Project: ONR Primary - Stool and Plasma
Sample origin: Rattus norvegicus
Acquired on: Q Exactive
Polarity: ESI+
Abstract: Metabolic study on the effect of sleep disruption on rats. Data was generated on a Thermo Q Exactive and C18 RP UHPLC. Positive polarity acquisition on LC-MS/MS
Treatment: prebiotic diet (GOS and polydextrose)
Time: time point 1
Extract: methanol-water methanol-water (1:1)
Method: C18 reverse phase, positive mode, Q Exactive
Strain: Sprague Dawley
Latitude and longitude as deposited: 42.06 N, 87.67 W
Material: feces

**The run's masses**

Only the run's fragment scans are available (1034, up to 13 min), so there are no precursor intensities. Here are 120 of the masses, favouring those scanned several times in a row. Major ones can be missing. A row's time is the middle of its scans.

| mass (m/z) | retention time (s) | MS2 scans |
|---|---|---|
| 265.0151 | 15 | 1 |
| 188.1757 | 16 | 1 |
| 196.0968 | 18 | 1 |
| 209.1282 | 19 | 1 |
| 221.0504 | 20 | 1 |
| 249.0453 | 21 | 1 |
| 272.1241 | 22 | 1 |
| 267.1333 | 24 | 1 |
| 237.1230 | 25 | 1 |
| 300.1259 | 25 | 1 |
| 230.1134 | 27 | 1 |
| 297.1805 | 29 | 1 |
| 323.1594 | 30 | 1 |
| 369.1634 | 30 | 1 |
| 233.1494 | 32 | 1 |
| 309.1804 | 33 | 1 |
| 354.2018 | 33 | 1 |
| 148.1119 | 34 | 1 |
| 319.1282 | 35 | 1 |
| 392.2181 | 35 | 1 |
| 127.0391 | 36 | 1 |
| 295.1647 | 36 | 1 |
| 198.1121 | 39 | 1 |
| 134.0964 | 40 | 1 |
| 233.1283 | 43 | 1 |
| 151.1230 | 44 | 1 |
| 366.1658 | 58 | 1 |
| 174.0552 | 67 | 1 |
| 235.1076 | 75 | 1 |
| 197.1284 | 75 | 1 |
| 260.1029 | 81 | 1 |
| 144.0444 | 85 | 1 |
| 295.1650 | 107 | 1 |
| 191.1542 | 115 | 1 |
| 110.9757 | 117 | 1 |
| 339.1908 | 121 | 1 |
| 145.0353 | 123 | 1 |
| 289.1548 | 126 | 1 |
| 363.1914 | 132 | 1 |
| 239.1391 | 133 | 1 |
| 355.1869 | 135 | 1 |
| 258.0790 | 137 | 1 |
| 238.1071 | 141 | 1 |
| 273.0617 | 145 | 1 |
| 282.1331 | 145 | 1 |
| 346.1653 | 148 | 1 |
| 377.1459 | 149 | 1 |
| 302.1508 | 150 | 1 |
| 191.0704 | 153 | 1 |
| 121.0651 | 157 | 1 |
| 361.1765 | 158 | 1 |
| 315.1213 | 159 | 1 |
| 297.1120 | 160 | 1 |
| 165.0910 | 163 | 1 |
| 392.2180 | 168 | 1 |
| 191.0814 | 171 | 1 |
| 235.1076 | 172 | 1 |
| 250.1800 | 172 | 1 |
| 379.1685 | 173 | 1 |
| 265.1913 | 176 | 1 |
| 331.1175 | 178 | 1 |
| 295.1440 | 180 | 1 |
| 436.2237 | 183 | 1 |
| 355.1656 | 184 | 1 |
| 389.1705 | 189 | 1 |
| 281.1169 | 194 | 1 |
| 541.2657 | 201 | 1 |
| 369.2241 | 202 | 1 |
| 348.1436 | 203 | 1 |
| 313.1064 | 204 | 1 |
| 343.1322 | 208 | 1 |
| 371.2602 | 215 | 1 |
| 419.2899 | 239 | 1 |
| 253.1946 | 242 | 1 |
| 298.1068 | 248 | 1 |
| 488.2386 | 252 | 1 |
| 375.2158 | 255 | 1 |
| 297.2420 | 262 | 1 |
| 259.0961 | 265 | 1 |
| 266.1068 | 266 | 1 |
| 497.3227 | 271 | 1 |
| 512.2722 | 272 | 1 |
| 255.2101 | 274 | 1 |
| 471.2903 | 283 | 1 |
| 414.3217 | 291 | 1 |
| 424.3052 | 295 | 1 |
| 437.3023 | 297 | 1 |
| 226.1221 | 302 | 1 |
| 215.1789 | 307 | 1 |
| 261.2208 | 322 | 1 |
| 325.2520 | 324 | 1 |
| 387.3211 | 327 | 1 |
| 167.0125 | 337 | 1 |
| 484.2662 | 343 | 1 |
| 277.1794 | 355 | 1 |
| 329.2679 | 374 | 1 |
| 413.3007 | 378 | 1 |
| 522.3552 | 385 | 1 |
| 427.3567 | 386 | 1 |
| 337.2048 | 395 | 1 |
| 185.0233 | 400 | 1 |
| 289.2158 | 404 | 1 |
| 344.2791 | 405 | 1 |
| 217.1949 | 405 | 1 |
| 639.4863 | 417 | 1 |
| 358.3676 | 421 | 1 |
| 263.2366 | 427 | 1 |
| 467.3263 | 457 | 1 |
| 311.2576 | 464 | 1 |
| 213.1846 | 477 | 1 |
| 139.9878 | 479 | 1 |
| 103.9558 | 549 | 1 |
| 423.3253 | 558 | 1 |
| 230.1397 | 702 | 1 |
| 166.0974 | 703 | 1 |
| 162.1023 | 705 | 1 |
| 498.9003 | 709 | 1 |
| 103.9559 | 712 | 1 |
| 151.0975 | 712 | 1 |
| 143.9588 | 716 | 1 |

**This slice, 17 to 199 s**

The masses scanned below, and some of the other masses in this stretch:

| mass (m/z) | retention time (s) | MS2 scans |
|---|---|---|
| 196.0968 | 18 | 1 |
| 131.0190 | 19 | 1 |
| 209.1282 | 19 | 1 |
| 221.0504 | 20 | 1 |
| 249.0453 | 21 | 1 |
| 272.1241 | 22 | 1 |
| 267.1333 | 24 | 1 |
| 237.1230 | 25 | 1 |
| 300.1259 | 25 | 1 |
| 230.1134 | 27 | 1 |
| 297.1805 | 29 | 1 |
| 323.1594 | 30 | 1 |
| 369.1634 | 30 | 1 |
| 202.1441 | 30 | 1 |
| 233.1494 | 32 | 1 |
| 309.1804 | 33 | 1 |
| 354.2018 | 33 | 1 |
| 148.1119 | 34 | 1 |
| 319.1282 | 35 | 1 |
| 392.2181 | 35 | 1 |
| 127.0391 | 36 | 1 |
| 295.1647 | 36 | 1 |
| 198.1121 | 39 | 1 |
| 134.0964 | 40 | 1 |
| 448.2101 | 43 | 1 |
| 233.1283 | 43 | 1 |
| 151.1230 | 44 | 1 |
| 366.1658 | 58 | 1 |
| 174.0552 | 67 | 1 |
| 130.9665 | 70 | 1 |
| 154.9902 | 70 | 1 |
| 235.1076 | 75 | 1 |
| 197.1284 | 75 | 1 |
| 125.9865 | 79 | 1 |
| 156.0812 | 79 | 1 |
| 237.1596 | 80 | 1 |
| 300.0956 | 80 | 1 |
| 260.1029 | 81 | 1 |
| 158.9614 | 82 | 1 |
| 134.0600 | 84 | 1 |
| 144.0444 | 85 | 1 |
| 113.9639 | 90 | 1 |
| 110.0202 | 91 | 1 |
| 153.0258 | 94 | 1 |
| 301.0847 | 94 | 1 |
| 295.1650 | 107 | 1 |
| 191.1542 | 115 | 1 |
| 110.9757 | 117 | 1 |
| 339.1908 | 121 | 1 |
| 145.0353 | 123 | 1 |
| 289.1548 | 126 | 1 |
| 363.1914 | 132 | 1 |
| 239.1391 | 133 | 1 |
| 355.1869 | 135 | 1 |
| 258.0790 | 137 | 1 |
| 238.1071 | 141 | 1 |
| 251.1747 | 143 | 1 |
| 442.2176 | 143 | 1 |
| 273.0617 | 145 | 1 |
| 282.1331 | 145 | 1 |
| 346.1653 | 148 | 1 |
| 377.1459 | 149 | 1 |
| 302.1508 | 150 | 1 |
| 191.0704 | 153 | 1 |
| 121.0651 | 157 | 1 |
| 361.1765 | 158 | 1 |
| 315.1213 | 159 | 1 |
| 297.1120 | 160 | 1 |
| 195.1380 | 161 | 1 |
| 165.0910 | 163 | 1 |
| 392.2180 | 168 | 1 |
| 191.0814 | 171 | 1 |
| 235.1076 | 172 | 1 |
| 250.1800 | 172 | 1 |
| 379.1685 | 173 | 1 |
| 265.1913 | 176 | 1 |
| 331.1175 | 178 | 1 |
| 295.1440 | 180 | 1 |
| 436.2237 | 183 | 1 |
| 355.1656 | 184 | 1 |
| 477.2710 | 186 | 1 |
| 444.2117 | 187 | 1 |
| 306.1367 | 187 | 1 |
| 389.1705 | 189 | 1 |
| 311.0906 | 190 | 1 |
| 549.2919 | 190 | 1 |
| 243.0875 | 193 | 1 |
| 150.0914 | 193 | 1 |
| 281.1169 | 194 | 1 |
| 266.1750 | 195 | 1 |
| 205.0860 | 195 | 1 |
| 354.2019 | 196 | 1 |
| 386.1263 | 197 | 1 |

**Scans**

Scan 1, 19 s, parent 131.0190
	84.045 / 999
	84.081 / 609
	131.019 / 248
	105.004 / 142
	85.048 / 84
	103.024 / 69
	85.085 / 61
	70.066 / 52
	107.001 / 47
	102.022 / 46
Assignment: No annotation.

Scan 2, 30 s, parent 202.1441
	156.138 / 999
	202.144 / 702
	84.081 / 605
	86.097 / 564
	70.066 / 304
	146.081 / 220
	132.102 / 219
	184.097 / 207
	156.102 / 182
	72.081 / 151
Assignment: Likely formula C10H19NO3 ([M+H]+, ion C10H20NO3+).
Peaks:
m/z 70.066 C4H8N+
m/z 72.081 C4H10N+
m/z 84.081 C5H10N+
m/z 86.097 C5H12N+
m/z 132.102 C6H14NO2+ loss of C4H6O
m/z 146.081 C6H12NO3+ loss of C4H8
m/z 156.102 C8H14NO2+ loss of C2H6O
m/z 156.138 C9H18NO+ loss of CH2O2
m/z 202.144 precursor

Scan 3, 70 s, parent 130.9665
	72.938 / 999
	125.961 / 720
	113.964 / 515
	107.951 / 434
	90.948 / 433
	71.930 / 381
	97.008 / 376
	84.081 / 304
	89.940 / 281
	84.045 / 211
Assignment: Likely inorganic or metal-containing ion.

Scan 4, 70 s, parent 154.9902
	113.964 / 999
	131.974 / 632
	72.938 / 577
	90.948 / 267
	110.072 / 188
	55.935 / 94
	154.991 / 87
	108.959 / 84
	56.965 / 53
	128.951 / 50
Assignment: Likely inorganic or metal-containing ion.

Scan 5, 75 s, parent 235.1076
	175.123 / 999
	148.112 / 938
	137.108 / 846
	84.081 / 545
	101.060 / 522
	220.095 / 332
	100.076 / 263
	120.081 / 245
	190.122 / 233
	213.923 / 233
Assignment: Best ion formula, uncertain: C12H15N2O3+.
Peaks:
m/z 84.081 C5H10N+
m/z 100.076 C5H10NO+
m/z 101.060 C5H9O2+
m/z 120.081 C8H10N+
m/z 137.108 C8H13N2+ loss of C4H2O3
m/z 148.112 C10H14N+ loss of C2HNO3

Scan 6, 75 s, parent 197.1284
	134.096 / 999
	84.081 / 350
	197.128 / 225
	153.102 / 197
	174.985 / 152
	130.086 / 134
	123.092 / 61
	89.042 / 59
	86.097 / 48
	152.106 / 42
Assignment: Tentatively alpha-Amino-1H-pyrrole-1-hexanoic acid, NC(CCCCn1cccc1)C(=O)O (C10H16N2O2, [M+H]+). Class: Carboxylic acids and derivatives.
Peaks:
m/z 84.081 C5H10N+
m/z 86.097 C5H12N+
m/z 123.092 C7H11N2+ loss of C3H6O2
m/z 130.086 C6H12NO2+ loss of C4H5N
m/z 134.096 C9H12N+ loss of CH5NO2
m/z 153.102 C8H13N2O+ loss of C2H4O
m/z 197.128 precursor
Structure candidates for C10H16N2O2 [M+H]+, most likely first:
alpha-Amino-1H-pyrrole-1-hexanoic acid, NC(CCCCn1cccc1)C(=O)O: 0.70
none of these: 0.30

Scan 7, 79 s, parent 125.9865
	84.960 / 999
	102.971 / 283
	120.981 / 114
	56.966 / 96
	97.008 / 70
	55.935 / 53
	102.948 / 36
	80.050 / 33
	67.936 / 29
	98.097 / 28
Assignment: Likely calcium adduct ion: CaC3H4NO2+.

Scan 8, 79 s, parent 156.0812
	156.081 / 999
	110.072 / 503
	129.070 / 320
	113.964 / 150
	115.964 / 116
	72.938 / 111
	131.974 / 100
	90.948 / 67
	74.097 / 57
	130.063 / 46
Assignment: Best ion formula, uncertain: C11H10N+.

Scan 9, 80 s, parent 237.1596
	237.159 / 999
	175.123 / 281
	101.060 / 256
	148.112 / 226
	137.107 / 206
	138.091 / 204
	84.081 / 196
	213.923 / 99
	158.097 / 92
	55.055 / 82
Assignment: Best ion formula, uncertain: C13H21N2O2+.
Peaks:
m/z 55.055 C4H7+
m/z 84.081 C5H10N+
m/z 101.060 C5H9O2+
m/z 137.107 C8H13N2+
m/z 138.091 C8H12NO+ loss of C5H9NO
m/z 148.112 C10H14N+ loss of C3H7NO2
m/z 158.097 C11H12N+
m/z 175.123 C11H15N2+ loss of C2H6O2
m/z 237.159 precursor

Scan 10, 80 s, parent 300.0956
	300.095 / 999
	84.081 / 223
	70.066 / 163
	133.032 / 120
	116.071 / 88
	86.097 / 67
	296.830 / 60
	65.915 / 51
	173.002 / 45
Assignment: Low-mass fragments fit 116.071 C5H10NO2+, 86.097 C5H12N+, 84.081 C5H10N+.

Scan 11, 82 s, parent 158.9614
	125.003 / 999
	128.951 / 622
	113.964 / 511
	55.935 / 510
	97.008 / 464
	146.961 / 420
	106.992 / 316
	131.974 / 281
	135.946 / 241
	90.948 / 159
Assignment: Likely salt cluster ion.

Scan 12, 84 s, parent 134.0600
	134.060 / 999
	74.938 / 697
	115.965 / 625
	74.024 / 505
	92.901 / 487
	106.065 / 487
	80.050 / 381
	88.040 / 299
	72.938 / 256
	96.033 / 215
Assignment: The ion is C8H8NO+. This scan alone may not settle the call.

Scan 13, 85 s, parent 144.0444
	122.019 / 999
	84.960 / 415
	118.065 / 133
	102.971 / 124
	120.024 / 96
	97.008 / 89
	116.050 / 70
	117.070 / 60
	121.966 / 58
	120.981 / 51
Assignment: Best ion formula, uncertain: C9H6NO+. This scan alone may not settle the call. Some main peaks are unassigned, so the spectrum may be mixed.

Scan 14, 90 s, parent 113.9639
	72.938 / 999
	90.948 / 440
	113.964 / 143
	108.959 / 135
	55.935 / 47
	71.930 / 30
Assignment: Likely iron adduct ion: FeC2H4NO+.

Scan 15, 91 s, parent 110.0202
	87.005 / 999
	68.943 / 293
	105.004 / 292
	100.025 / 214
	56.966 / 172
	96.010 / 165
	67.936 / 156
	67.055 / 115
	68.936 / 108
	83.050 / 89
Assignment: Likely inorganic or metal-containing ion. This scan alone may not settle the call.

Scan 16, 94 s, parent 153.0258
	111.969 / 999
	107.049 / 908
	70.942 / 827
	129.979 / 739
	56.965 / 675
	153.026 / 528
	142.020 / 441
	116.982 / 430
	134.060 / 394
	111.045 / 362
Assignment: Likely inorganic or metal-containing ion.

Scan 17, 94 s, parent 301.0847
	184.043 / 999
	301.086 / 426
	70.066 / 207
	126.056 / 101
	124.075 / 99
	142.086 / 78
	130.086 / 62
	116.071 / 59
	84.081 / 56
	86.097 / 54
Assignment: Best ion formula, uncertain: C12H17N2O5S+.
Peaks:
m/z 70.066 C4H8N+
m/z 84.081 C5H10N+
m/z 86.097 C5H12N+
m/z 116.071 C5H10NO2+
m/z 124.075 C7H10NO+
m/z 126.056 C6H8NO2+
m/z 130.086 C6H12NO2+
m/z 142.086 C7H12NO2+
m/z 184.043 C8H10NO2S+
m/z 301.086 precursor

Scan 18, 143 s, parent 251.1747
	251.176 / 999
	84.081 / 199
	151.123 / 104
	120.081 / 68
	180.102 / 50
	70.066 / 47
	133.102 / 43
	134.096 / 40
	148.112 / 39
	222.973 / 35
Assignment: Best ion formula, uncertain: C14H23N2O2+.
Peaks:
m/z 70.066 C4H8N+
m/z 84.081 C5H10N+
m/z 120.081 C8H10N+
m/z 133.102 C10H13+
m/z 134.096 C9H12N+
m/z 148.112 C10H14N+
m/z 151.123 C9H15N2+
m/z 180.102 C10H14NO2+ loss of C4H9N
m/z 251.176 precursor

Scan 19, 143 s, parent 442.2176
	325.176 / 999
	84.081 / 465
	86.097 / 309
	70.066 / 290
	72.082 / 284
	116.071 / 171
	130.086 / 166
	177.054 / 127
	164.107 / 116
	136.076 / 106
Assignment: Best ion formula, uncertain: C20H32N3O8+. This ion alone may not settle the call.
Peaks:
m/z 70.066 C4H8N+
m/z 72.082 C4H10N+
m/z 84.081 C5H10N+
m/z 86.097 C5H12N+
m/z 116.071 C5H10NO2+
m/z 130.086 C6H12NO2+
m/z 136.076 C8H10NO+
m/z 164.107 C10H14NO+
m/z 177.054 C8H7N3O2+•
m/z 325.176 C16H25N2O5+

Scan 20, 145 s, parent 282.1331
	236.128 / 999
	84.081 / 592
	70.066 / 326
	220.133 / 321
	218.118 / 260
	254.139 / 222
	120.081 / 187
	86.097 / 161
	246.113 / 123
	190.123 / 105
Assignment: Likely formula C14H19NO5 ([M+H]+, ion C14H20NO5+). Class: Carboxylic acids and derivatives.
Peaks:
m/z 70.066 C4H8N+
m/z 84.081 C5H10N+
m/z 86.097 C5H12N+
m/z 120.081 C8H10N+
m/z 190.123 C12H16NO+ loss of C2H4O4
m/z 218.118 C13H16NO2+ loss of CH2O2 + H2O
m/z 220.133 C13H18NO2+ loss of CH2O3
m/z 246.113 C14H16NO3+ loss of 2 H2O
m/z 254.139 C13H20NO4+ loss of CO

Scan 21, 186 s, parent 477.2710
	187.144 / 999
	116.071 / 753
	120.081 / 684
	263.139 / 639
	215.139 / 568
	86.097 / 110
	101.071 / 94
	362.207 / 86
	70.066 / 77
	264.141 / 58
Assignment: Likely formula C24H36N4O6 ([M+H]+, ion C24H37N4O6+). Class: Polypeptides.
Peaks:
m/z 70.066 C4H8N+
m/z 86.097 C5H12N+
m/z 101.071 C4H9N2O+
m/z 116.071 C5H10NO2+
m/z 120.081 C8H10N+
m/z 187.144 C9H19N2O2+
m/z 215.139 C10H19N2O3+
m/z 263.139 C14H19N2O3+
m/z 362.207 C19H28N3O4+
Structure candidates for C24H36N4O6 [M+H]+, most likely first:
CCC(C)C(NC(=O)C(N)C(C)O)C(=O)NC(Cc1ccccc1)C(=O)N1CCCC1C(=O)O (in silico): 0.19
CC(C)CC(NC(=O)C(N)C(C)O)C(=O)NC(Cc1ccccc1)C(=O)N1CCCC1C(=O)O (in silico): 0.03
none of these: 0.78

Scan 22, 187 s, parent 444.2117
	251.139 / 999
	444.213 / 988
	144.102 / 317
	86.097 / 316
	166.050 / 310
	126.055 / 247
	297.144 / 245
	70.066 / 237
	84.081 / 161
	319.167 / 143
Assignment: Likely formula C23H29N3O6 ([M+H]+, ion C23H30N3O6+). Class: Carboxylic acids and derivatives.
Peaks:
m/z 70.066 C4H8N+
m/z 84.081 C5H10N+
m/z 86.097 C5H12N+
m/z 126.055 C6H8NO2+
m/z 144.102 C7H14NO2+
m/z 166.050 C8H8NO3+
m/z 251.139 C13H19N2O3+
m/z 319.167 C17H23N2O4+
m/z 444.213 precursor

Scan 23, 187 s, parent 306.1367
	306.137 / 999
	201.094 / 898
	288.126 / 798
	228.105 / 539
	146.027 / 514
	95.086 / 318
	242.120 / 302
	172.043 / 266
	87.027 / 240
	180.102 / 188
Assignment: Likely formula C13H23NO5S ([M+H]+, ion C13H24NO5S+). Class: Carboxylic acids and derivatives.
Peaks:
m/z 87.027 C4H7S+
m/z 95.086 C7H11+
m/z 146.027 C5H8NO2S+
m/z 172.043 C7H10NO2S+
m/z 180.102 C10H14NO2+
m/z 201.094 C10H17O2S+
m/z 228.105 C11H18NO2S+ loss of C2H6O3
m/z 242.120 C12H20NO2S+ loss of CH2O2 + H2O
m/z 288.126 C13H22NO4S+ loss of H2O
m/z 306.137 precursor

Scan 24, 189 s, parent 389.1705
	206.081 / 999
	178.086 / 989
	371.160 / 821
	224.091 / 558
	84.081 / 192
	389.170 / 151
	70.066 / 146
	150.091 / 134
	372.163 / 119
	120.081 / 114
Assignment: The ion is C20H25N2O6+. Class: Carboxylic acids and derivatives.
Peaks:
m/z 70.066 C4H8N+
m/z 84.081 C5H10N+
m/z 120.081 C8H10N+
m/z 150.091 C9H12NO+
m/z 178.086 C10H12NO2+
m/z 206.081 C11H12NO3+
m/z 224.091 C11H14NO4+
m/z 371.160 C20H23N2O5+ loss of H2O
m/z 389.170 precursor

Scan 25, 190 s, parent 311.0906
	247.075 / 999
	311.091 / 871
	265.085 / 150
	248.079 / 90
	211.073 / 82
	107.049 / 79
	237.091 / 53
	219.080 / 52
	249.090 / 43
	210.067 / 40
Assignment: Likely formula C18H14O5 ([M+H]+, ion C18H15O5+).
Peaks:
m/z 107.049 C7H7O+
m/z 219.080 C16H11O+ loss of C2H4O4
m/z 237.091 C16H13O2+ loss of C2H2O3
m/z 247.075 C17H11O2+ loss of CH2O2 + H2O
m/z 311.091 precursor

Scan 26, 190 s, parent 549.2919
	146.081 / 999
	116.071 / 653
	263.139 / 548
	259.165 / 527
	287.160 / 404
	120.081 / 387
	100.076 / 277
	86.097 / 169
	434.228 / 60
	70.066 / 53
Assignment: Likely formula C27H40N4O8 ([M+H]+, ion C27H41N4O8+). Class: Carboxylic acids and derivatives.
Peaks:
m/z 70.066 C4H8N+
m/z 86.097 C5H12N+
m/z 100.076 C5H10NO+
m/z 116.071 C5H10NO2+
m/z 120.081 C8H10N+
m/z 146.081 C6H12NO3+
m/z 259.165 C12H23N2O4+
m/z 263.139 C14H19N2O3+
m/z 287.160 C13H23N2O5+
m/z 434.228 C22H32N3O6+

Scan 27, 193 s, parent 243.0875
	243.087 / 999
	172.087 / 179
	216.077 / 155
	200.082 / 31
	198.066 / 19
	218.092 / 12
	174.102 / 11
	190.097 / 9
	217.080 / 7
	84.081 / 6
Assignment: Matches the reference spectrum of lumichrome. Formula C12H10N4O2, ion [M+H]+, structure Cc1cc2nc3[nH]c(=O)[nH]c(=O)c3nc2cc1C. (Organoheterocyclic compounds / Pteridines and derivatives).
Peaks:
m/z 172.087 C10H10N3+ loss of C2HNO2
m/z 198.066 C11H8N3O+ loss of CH3NO
m/z 200.082 C11H10N3O+ loss of HNCO
m/z 216.077 C11H10N3O2+ loss of HCN
m/z 243.087 precursor

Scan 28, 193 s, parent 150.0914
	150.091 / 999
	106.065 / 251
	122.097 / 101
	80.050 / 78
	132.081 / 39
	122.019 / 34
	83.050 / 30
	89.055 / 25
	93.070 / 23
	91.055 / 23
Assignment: The ion is C9H12NO+.
Peaks:
m/z 80.050 C5H6N+ loss of C4H6O
m/z 83.050 C5H7O+ loss of C4H5N
m/z 91.055 C7H7+ loss of C2H5NO
m/z 93.070 C7H9+ loss of C2H3NO
m/z 106.065 C7H8N+ loss of C2H4O
m/z 122.097 C8H12N+ loss of CO
m/z 132.081 C9H10N+ loss of H2O
m/z 150.091 precursor

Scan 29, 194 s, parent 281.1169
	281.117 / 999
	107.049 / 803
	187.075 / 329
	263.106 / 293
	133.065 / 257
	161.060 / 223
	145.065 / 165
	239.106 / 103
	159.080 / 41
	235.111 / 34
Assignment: The ion is C18H17O3+.
Peaks:
m/z 107.049 C7H7O+
m/z 133.065 C9H9O+
m/z 145.065 C10H9O+
m/z 159.080 C11H11O+
m/z 161.060 C10H9O2+
m/z 187.075 C12H11O2+ loss of C6H6O
m/z 239.106 C16H15O2+ loss of C2H2O
m/z 263.106 C18H15O2+ loss of H2O
m/z 281.117 precursor

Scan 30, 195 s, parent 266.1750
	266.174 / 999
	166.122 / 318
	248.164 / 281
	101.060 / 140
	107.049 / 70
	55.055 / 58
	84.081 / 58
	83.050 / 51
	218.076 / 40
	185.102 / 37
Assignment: The ion is C15H24NO3+.
Peaks:
m/z 55.055 C4H7+
m/z 83.050 C5H7O+
m/z 84.081 C5H10N+
m/z 101.060 C5H9O2+
m/z 107.049 C7H7O+
m/z 166.122 C10H16NO+
m/z 248.164 C15H22NO2+ loss of H2O
m/z 266.174 precursor

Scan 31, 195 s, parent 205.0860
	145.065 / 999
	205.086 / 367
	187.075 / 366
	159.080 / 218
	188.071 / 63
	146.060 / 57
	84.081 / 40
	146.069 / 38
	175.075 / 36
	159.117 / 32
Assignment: The ion is C12H13O3+.
Peaks:
m/z 145.065 C10H9O+ loss of C2H4O2
m/z 159.080 C11H11O+ loss of CH2O2
m/z 187.075 C12H11O2+ loss of H2O
m/z 205.086 precursor

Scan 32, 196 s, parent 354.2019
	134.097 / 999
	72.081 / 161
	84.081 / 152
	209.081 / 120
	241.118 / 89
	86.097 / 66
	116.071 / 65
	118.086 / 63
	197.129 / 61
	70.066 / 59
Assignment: Best ion formula, uncertain: C17H28N3O5+. This ion alone may not settle the call.
Peaks:
m/z 70.066 C4H8N+
m/z 72.081 C4H10N+
m/z 84.081 C5H10N+
m/z 86.097 C5H12N+
m/z 116.071 C5H10NO2+
m/z 118.086 C5H12NO2+
m/z 134.097 C9H12N+
m/z 197.129 C10H17N2O2+
m/z 209.081 C11H13O4+

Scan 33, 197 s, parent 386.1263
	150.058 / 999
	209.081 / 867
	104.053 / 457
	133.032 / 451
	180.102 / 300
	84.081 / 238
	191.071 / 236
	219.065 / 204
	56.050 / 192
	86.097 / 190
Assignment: Likely formula C17H23NO7S ([M+H]+, ion C17H24NO7S+). Class: Carboxylic acids and derivatives.
Peaks:
m/z 56.050 C3H6N+
m/z 84.081 C5H10N+
m/z 86.097 C5H12N+
m/z 104.053 C4H10NS+
m/z 133.032 C5H9O2S+
m/z 150.058 C5H12NO2S+
m/z 180.102 C10H14NO2+
m/z 191.071 C11H11O3+
m/z 209.081 C11H13O4+
m/z 219.065 C12H11O4+

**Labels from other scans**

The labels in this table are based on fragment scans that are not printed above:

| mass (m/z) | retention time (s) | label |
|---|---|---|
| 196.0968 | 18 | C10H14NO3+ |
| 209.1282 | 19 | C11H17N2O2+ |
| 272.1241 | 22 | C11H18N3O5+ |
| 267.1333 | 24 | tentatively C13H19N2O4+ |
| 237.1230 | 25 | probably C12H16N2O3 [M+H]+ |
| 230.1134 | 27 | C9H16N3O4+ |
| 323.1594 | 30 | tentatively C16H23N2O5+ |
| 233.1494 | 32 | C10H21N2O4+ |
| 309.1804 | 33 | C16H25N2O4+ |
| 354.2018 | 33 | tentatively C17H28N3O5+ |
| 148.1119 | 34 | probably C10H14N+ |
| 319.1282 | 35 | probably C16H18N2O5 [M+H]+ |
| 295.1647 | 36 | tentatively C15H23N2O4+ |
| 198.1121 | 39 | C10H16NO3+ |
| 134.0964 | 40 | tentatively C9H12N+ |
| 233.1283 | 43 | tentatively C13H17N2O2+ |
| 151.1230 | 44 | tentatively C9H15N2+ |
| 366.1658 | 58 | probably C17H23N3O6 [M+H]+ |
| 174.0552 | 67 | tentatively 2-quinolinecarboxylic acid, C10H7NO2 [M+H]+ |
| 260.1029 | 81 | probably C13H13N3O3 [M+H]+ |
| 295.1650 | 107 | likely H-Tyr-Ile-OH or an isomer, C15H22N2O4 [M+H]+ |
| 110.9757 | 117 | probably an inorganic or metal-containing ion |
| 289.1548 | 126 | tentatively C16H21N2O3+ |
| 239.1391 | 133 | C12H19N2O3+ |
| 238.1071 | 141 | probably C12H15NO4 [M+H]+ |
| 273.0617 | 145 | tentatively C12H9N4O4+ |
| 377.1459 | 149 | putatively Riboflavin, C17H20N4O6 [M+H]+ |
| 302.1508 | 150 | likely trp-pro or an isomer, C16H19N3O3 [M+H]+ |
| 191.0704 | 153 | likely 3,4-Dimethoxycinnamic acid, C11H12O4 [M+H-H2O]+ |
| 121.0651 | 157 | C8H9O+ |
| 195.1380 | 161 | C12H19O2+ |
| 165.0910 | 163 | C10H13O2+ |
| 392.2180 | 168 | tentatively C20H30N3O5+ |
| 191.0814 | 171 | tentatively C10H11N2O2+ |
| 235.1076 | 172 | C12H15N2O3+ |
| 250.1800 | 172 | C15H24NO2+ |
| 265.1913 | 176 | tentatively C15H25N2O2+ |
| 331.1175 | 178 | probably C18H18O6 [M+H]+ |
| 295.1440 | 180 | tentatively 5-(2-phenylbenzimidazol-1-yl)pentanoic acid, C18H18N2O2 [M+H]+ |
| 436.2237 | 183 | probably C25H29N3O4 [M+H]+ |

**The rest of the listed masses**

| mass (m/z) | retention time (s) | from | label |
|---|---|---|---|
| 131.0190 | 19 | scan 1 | unknown |
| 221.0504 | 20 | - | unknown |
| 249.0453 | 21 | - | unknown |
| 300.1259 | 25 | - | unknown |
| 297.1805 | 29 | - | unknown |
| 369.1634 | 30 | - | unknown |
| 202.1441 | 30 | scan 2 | probably C10H19NO3 [M+H]+ |
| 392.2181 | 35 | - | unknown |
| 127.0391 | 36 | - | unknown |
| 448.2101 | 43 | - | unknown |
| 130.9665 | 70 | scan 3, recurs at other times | probably an inorganic or metal-containing ion (perhaps background, or a peak's tail) |
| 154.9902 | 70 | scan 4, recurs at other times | probably an inorganic or metal-containing ion (perhaps background, or a peak's tail) |
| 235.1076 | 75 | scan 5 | tentatively C12H15N2O3+ |
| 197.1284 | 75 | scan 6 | tentatively alpha-Amino-1H-pyrrole-1-hexanoic acid, C10H16N2O2 [M+H]+ |
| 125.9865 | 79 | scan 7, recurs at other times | probably a calcium adduct ion (perhaps background, or a peak's tail) |
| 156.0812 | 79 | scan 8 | tentatively C11H10N+ |
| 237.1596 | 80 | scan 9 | tentatively C13H21N2O2+ |
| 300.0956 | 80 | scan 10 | unknown |
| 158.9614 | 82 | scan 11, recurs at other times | probably a salt cluster ion (perhaps background, or a peak's tail) |
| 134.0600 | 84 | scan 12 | probably C8H8NO+ |
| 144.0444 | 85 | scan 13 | tentatively C9H6NO+ (the spectrum may be mixed) |
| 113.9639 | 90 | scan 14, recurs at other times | probably an iron adduct ion (perhaps background, or a peak's tail) |
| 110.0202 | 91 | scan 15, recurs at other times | probably an inorganic or metal-containing ion (perhaps background, or a peak's tail) |
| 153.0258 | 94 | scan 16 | probably an inorganic or metal-containing ion |
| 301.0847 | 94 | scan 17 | tentatively C12H17N2O5S+ |
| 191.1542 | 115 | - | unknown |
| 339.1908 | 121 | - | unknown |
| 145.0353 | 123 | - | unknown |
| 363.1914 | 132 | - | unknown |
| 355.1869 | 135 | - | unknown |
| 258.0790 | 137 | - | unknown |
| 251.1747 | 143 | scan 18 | tentatively C14H23N2O2+ |
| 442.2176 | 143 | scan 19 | tentatively C20H32N3O8+ |
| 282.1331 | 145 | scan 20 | probably C14H19NO5 [M+H]+ |
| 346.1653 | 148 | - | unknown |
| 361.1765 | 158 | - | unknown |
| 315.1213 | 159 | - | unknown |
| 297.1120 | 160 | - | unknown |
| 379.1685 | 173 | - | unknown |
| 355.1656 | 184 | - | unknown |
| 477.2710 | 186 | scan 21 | probably C24H36N4O6 [M+H]+ |
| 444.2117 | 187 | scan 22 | probably C23H29N3O6 [M+H]+ |
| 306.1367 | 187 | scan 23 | probably C13H23NO5S [M+H]+ |
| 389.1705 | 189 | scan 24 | C20H25N2O6+ |
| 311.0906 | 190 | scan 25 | probably C18H14O5 [M+H]+ |
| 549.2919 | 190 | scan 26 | probably C27H40N4O8 [M+H]+ |
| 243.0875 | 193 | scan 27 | putatively lumichrome, C12H10N4O2 [M+H]+ |
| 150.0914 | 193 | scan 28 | C9H12NO+ |
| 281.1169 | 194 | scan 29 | C18H17O3+ |
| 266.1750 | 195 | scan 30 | C15H24NO3+ |
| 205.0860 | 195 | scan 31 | C12H13O3+ |
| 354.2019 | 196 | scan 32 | tentatively C17H28N3O5+ |
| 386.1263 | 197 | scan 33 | probably C17H23NO7S [M+H]+ |